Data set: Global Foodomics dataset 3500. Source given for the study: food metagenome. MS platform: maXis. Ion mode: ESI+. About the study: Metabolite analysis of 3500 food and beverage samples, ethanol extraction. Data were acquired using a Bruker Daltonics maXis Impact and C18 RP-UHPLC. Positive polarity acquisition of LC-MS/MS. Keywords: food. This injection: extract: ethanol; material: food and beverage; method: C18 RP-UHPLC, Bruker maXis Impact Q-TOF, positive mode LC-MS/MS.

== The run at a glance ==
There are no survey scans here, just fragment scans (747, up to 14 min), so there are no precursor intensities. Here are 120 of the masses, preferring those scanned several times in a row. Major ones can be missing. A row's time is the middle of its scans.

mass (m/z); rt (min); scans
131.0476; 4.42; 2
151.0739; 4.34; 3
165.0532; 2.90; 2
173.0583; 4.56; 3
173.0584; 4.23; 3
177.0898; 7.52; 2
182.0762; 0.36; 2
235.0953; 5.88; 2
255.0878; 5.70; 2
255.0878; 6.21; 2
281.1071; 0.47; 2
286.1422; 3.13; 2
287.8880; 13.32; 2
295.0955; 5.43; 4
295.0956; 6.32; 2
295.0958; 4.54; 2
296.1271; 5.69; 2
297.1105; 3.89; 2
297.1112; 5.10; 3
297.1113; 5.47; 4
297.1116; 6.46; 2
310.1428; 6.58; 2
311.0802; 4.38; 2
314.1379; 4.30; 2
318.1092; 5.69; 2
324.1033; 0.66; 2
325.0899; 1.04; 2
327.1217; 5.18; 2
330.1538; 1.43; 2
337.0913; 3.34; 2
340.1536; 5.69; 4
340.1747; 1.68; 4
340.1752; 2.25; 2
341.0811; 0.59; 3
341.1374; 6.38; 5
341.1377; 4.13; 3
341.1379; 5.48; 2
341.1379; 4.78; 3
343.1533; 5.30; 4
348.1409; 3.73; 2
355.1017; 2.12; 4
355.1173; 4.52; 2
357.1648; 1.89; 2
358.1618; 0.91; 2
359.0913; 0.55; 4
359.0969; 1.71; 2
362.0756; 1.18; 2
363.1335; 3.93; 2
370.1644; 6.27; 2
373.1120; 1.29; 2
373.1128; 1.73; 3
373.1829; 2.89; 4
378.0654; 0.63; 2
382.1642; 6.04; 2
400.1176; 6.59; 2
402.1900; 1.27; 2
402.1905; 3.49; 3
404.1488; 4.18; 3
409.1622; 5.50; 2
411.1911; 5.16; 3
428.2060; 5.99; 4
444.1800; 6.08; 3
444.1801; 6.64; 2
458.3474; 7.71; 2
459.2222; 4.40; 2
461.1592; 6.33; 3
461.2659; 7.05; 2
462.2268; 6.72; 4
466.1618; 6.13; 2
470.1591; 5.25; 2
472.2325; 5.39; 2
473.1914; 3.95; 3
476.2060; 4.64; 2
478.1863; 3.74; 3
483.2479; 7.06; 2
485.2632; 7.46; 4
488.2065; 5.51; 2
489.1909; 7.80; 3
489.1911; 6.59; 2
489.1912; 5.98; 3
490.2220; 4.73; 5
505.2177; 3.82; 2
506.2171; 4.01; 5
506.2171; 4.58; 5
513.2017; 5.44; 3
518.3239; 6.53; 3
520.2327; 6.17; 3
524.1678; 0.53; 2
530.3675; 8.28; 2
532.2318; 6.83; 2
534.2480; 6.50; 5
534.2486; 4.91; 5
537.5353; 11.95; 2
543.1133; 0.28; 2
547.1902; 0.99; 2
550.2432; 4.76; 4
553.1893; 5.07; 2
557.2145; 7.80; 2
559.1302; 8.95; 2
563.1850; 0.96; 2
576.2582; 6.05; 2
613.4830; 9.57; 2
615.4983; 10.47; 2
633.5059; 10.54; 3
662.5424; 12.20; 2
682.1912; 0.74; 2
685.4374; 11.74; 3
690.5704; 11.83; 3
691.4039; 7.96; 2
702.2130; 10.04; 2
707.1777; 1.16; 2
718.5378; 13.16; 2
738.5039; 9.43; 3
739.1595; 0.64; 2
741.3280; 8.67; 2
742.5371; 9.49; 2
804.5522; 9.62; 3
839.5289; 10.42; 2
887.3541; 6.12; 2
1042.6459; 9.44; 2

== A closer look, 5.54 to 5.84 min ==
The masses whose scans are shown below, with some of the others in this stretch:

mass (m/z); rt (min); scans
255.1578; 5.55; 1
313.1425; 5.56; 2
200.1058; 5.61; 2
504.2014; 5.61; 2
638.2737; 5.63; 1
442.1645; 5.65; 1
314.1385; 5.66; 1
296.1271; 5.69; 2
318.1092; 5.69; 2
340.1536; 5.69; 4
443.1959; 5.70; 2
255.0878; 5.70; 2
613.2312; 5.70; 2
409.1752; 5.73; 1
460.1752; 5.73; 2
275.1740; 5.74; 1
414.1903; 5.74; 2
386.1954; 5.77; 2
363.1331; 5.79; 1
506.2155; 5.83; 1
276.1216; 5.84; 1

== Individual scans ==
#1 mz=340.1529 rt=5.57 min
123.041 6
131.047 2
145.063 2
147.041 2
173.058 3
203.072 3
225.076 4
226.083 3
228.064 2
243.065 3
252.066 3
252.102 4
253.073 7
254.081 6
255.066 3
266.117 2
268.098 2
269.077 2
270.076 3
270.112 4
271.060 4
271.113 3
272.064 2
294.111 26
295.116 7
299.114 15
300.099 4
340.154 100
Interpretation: Ion C20H22NO4+, likely [M+H]+ of C20H21NO4; structure open. This scan alone may not settle the call. Confidence 0.86.
Peak formulas, by exact mass:
- 145.063 = C10H9O+
- 147.041 = C9H7O2+
- 173.058 = C11H9O2+
- 226.083 = C14H12NO2+
- 228.064 = C13H10NO3+
- 252.102 = C16H14NO2+ (loss of C4H8O2)
- 254.081 = C15H12NO3+ (loss of C5H10O)
- 266.117 = C17H16NO2+ (loss of C3H6O2)
- 269.077 = C16H13O4+ (loss of C4H9N)
- 270.076 = C15H12NO4+ (loss of C5H10)
- 270.112 = C16H16NO3+ (loss of C4H6O)
- 294.111 = C18H16NO3+ (loss of C2H6O)
- 340.154 = precursor

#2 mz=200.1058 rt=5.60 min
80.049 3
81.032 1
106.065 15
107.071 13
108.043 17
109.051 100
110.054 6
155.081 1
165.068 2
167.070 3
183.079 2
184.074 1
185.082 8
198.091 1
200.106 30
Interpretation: Tentatively 3-(4-methylanilino)phenol, Cc1ccc(Nc2cccc(O)c2)cc1 or a related isomer (C13H13NO, [M+H]+). Confidence 0.51. Likely class: Benzene and substituted derivatives.
Peak formulas, by exact mass:
- 106.065 = C7H8N+ (loss of C6H6O)
- 108.043 = C6H6NO+ (loss of C7H8)
- 200.106 = precursor

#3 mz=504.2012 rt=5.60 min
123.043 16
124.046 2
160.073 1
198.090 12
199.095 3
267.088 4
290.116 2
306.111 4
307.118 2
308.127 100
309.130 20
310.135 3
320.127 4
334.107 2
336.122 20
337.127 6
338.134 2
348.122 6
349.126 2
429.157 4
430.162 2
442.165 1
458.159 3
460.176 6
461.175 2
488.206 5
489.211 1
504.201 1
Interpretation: Ranked ion formulas (unconfirmed): C26H34NO7S+ 0.13. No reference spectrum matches.

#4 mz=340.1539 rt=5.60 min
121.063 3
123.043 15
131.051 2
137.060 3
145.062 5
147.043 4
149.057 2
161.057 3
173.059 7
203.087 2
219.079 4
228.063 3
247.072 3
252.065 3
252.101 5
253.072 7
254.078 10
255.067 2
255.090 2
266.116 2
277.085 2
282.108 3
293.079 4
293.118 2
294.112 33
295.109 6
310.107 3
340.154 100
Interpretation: Ion C20H22NO4+, likely [M+H]+ of C20H21NO4; structure open. This scan alone may not settle the call. Confidence 0.85.
Peak formulas, by exact mass:
- 121.063 = C8H9O+
- 137.060 = C8H9O2+
- 145.062 = C10H9O+
- 147.043 = C9H7O2+
- 149.057 = C9H9O2+
- 161.057 = C10H9O2+
- 173.059 = C11H9O2+
- 219.079 = C16H11O+
- 228.063 = C13H10NO3+
- 247.072 = C17H11O2+
- 252.065 = C15H10NO3+ (loss of C5H12O)
- 252.101 = C16H14NO2+ (loss of C4H8O2)
- 254.078 = C15H12NO3+ (loss of C5H10O)
- 266.116 = C17H16NO2+ (loss of C3H6O2)
- 277.085 = C18H13O3+
- 282.108 = C17H16NO3+ (loss of C3H6O)
- 294.112 = C18H16NO3+ (loss of C2H6O)
- 310.107 = C18H16NO4+ (loss of C2H6)
- 340.154 = precursor

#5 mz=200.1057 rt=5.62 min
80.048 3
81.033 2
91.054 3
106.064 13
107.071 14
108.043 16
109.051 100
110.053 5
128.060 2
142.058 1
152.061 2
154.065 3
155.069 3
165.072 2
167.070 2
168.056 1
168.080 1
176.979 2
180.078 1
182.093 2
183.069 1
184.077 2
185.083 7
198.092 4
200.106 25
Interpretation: Tentatively 3-(4-methylanilino)phenol, Cc1ccc(Nc2cccc(O)c2)cc1 or a related isomer (C13H13NO, [M+H]+). Confidence 0.50.
Peak formulas, by exact mass:
- 106.064 = C7H8N+ (loss of C6H6O)
- 108.043 = C6H6NO+ (loss of C7H8)
- 200.106 = precursor

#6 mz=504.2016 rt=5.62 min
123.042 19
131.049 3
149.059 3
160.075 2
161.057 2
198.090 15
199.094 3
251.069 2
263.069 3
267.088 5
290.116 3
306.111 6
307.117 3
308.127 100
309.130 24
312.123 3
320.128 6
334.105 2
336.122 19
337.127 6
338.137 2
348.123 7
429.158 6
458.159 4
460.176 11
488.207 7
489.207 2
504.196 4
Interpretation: Ranked ion formulas (unconfirmed): C26H34NO7S+ 0.13. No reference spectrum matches.

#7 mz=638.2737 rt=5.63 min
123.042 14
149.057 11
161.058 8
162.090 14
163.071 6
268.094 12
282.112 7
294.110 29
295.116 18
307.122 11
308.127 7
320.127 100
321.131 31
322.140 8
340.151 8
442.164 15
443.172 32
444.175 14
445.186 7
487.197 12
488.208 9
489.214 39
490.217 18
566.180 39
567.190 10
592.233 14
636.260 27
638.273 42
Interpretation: Losses from the precursor: C2H6O to 592.233. Ranked ion formulas (unconfirmed): C38H40NO8+ 0.20. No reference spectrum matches.

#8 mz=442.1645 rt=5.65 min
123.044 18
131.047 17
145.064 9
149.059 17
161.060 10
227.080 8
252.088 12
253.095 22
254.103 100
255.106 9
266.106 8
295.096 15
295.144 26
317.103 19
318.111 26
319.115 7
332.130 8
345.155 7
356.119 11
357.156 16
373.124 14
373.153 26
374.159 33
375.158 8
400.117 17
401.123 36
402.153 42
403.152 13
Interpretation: Losses from the precursor: C3H6 to 400.117. No formula scored well. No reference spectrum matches.

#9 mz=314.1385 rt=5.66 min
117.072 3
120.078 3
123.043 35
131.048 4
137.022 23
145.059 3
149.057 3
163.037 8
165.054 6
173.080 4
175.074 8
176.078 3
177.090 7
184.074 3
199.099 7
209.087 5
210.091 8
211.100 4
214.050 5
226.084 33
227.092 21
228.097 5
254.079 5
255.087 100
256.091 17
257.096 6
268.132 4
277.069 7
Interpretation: Ion C18H20NO4+, likely [M+H]+ of C18H19NO4; structure open. Confidence 0.70.
Peak formulas, by exact mass:
- 137.022 = C7H5O3+
- 163.037 = C9H7O3+
- 165.054 = C9H9O3+
- 173.080 = C8H13O4+
- 175.074 = C11H11O2+
- 177.090 = C11H13O2+
- 210.091 = C14H12NO+
- 214.050 = C12H8NO3+
- 226.084 = C14H12NO2+ (loss of C4H8O2)
- 254.079 = C15H12NO3+ (loss of C3H8O)
- 268.132 = C17H18NO2+ (loss of CH2O2)

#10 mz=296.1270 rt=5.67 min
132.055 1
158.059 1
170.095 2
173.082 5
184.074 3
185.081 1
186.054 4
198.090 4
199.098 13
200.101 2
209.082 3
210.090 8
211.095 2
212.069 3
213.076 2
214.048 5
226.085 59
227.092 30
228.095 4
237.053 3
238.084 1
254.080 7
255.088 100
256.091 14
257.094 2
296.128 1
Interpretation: Elutes with scan 9, and together they fit one molecule, C18H19NO4, as [M+H]+ there and [M+H-H2O]+ here. The ion is then C18H18NO3+.
Peak formulas, by exact mass:
- 198.090 = C13H12NO+ (loss of C5H6O2)
- 210.090 = C14H12NO+ (loss of C4H6O2)
- 214.048 = C12H8NO3+ (loss of C6H10)
- 226.085 = C14H12NO2+ (loss of C4H6O)
- 254.080 = C15H12NO3+ (loss of C3H6)
- 296.128 = precursor

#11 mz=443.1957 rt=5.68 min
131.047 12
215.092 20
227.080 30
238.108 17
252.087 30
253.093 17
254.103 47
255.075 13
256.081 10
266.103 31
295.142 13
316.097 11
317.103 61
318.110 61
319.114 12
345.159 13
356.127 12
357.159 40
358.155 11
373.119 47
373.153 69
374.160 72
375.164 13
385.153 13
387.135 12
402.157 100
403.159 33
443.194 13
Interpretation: Ranked ion formulas (unconfirmed): C27H27N2O4+ 0.10. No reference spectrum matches.

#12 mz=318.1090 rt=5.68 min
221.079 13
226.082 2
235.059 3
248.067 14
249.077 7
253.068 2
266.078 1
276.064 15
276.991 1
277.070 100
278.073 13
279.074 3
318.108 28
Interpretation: Ion C18H17NNaO3+, likely [M+Na]+ of C18H17NO3; structure open. This ion alone may not settle the call. Confidence 0.89.

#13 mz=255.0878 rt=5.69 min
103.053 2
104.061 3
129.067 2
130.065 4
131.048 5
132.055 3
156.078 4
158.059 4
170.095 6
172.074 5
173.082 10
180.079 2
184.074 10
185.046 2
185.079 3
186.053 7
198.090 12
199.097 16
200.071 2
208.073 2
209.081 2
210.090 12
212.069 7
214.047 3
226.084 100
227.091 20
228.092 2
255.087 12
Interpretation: Probably not a sample metabolite as such: calcium adduct ion, CaC9H17N3O3+. Confidence 0.66.

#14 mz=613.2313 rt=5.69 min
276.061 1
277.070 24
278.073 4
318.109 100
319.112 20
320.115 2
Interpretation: Elutes with scan 12, and the two masses fit one molecule, C18H17NO3, as [M+Na]+ there and [2M+Na]+ here. From this scan alone: Ranked ion formulas (unconfirmed): C25H41O17+ 0.30. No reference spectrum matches.

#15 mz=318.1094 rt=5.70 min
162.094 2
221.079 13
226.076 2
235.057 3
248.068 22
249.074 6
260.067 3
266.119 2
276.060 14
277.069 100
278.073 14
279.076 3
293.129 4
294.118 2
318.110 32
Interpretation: Ion C18H17NNaO3+, likely [M+Na]+ of C18H17NO3; structure open. This ion alone may not settle the call. Confidence 0.89.
Peak formulas, by exact mass:
- 276.060 = C15H11NNaO3+ (loss of C3H6)
- 318.110 = precursor

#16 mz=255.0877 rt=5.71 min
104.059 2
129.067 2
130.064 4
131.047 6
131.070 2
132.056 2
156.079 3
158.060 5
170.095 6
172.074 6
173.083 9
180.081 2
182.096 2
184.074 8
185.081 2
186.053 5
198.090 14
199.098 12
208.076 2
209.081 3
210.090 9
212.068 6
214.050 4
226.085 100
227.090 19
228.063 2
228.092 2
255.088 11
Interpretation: Probably not a sample metabolite as such: calcium adduct ion, CaC9H17N3O3+. Confidence 0.66.

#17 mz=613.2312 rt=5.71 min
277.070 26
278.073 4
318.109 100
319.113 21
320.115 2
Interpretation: Elutes with scan 12, and the two masses fit one molecule, C18H17NO3, as [M+Na]+ there and [2M+Na]+ here. Without that clue: Ranked ion formulas (unconfirmed): C25H41O17+ 0.36. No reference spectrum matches.

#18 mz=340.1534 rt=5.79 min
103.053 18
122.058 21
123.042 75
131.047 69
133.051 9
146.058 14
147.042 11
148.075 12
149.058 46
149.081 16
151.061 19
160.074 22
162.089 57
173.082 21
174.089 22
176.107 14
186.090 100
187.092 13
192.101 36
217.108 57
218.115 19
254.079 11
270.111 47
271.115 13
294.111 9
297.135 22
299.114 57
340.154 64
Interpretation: Ion C20H22NO4+, likely [M+H]+ of C20H21NO4; structure open. Confidence 0.78.
Peak formulas, by exact mass:
- 103.053 = C8H7+
- 122.058 = C7H8NO+
- 146.058 = C9H8NO+
- 147.042 = C9H7O2+
- 148.075 = C9H10NO+
- 149.058 = C9H9O2+
- 160.074 = C10H10NO+
- 162.089 = C10H12NO+
- 174.089 = C11H12NO+
- 176.107 = C11H14NO+
- 186.090 = C12H12NO+
- 192.101 = C11H14NO2+
- 218.115 = C13H16NO2+
- 254.079 = C15H12NO3+ (loss of C5H10O)
- 270.111 = C16H16NO3+ (loss of C4H6O)
- 294.111 = C18H16NO3+ (loss of C2H6O)
- 340.154 = precursor

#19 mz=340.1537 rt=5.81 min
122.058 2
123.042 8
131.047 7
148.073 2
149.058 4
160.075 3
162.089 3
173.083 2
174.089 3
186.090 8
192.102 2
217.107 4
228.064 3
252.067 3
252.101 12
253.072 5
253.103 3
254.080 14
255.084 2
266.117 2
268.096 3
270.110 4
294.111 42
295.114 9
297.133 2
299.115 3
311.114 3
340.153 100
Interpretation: Ion C20H22NO4+, likely [M+H]+ of C20H21NO4; structure open. Confidence 0.90.
Peak formulas, by exact mass:
- 122.058 = C7H8NO+
- 148.073 = C9H10NO+
- 149.058 = C9H9O2+
- 160.075 = C10H10NO+
- 162.089 = C10H12NO+
- 174.089 = C11H12NO+
- 186.090 = C12H12NO+
- 228.064 = C13H10NO3+
- 252.101 = C16H14NO2+ (loss of C4H8O2)
- 254.080 = C15H12NO3+ (loss of C5H10O)
- 266.117 = C17H16NO2+ (loss of C3H6O2)
- 268.096 = C16H14NO3+ (loss of C4H8O)
- 270.110 = C16H16NO3+ (loss of C4H6O)
- 294.111 = C18H16NO3+ (loss of C2H6O)
- 340.153 = precursor

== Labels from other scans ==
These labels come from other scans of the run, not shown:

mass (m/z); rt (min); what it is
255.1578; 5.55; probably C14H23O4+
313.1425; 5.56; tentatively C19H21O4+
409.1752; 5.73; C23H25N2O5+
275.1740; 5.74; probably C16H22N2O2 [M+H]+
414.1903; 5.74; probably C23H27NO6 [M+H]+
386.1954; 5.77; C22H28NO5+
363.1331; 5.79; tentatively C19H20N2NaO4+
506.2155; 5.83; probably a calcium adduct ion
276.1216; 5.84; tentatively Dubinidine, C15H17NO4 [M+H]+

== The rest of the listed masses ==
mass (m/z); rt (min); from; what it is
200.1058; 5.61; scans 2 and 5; tentatively 3-(4-methylanilino)phenol or an isomer, C13H13NO [M+H]+
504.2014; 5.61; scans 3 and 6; unlabelled
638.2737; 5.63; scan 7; unlabelled
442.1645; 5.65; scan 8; unlabelled
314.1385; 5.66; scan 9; probably C18H19NO4 [M+H]+
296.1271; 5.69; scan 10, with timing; probably [M+H-H2O]+ of the molecule that gives 314.1385 (C18H19NO4)
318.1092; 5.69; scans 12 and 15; probably C18H17NO3 [M+Na]+
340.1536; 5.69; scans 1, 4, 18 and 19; probably C20H21NO4 [M+H]+
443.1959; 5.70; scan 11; unlabelled
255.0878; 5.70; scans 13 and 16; probably a calcium adduct ion
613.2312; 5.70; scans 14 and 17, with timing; probably [2M+Na]+ of the molecule that gives 318.1092 (C18H17NO3)
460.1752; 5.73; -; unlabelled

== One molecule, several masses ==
- At 5.66 min, 2 masses probably come from one molecule, C18H19NO4: 314.1385 [M+H]+ and 296.1271 [M+H-H2O]+.
- At 5.69 min, 2 masses probably come from one molecule, C18H17NO3: 318.1092 [M+Na]+ and 613.2312 [2M+Na]+.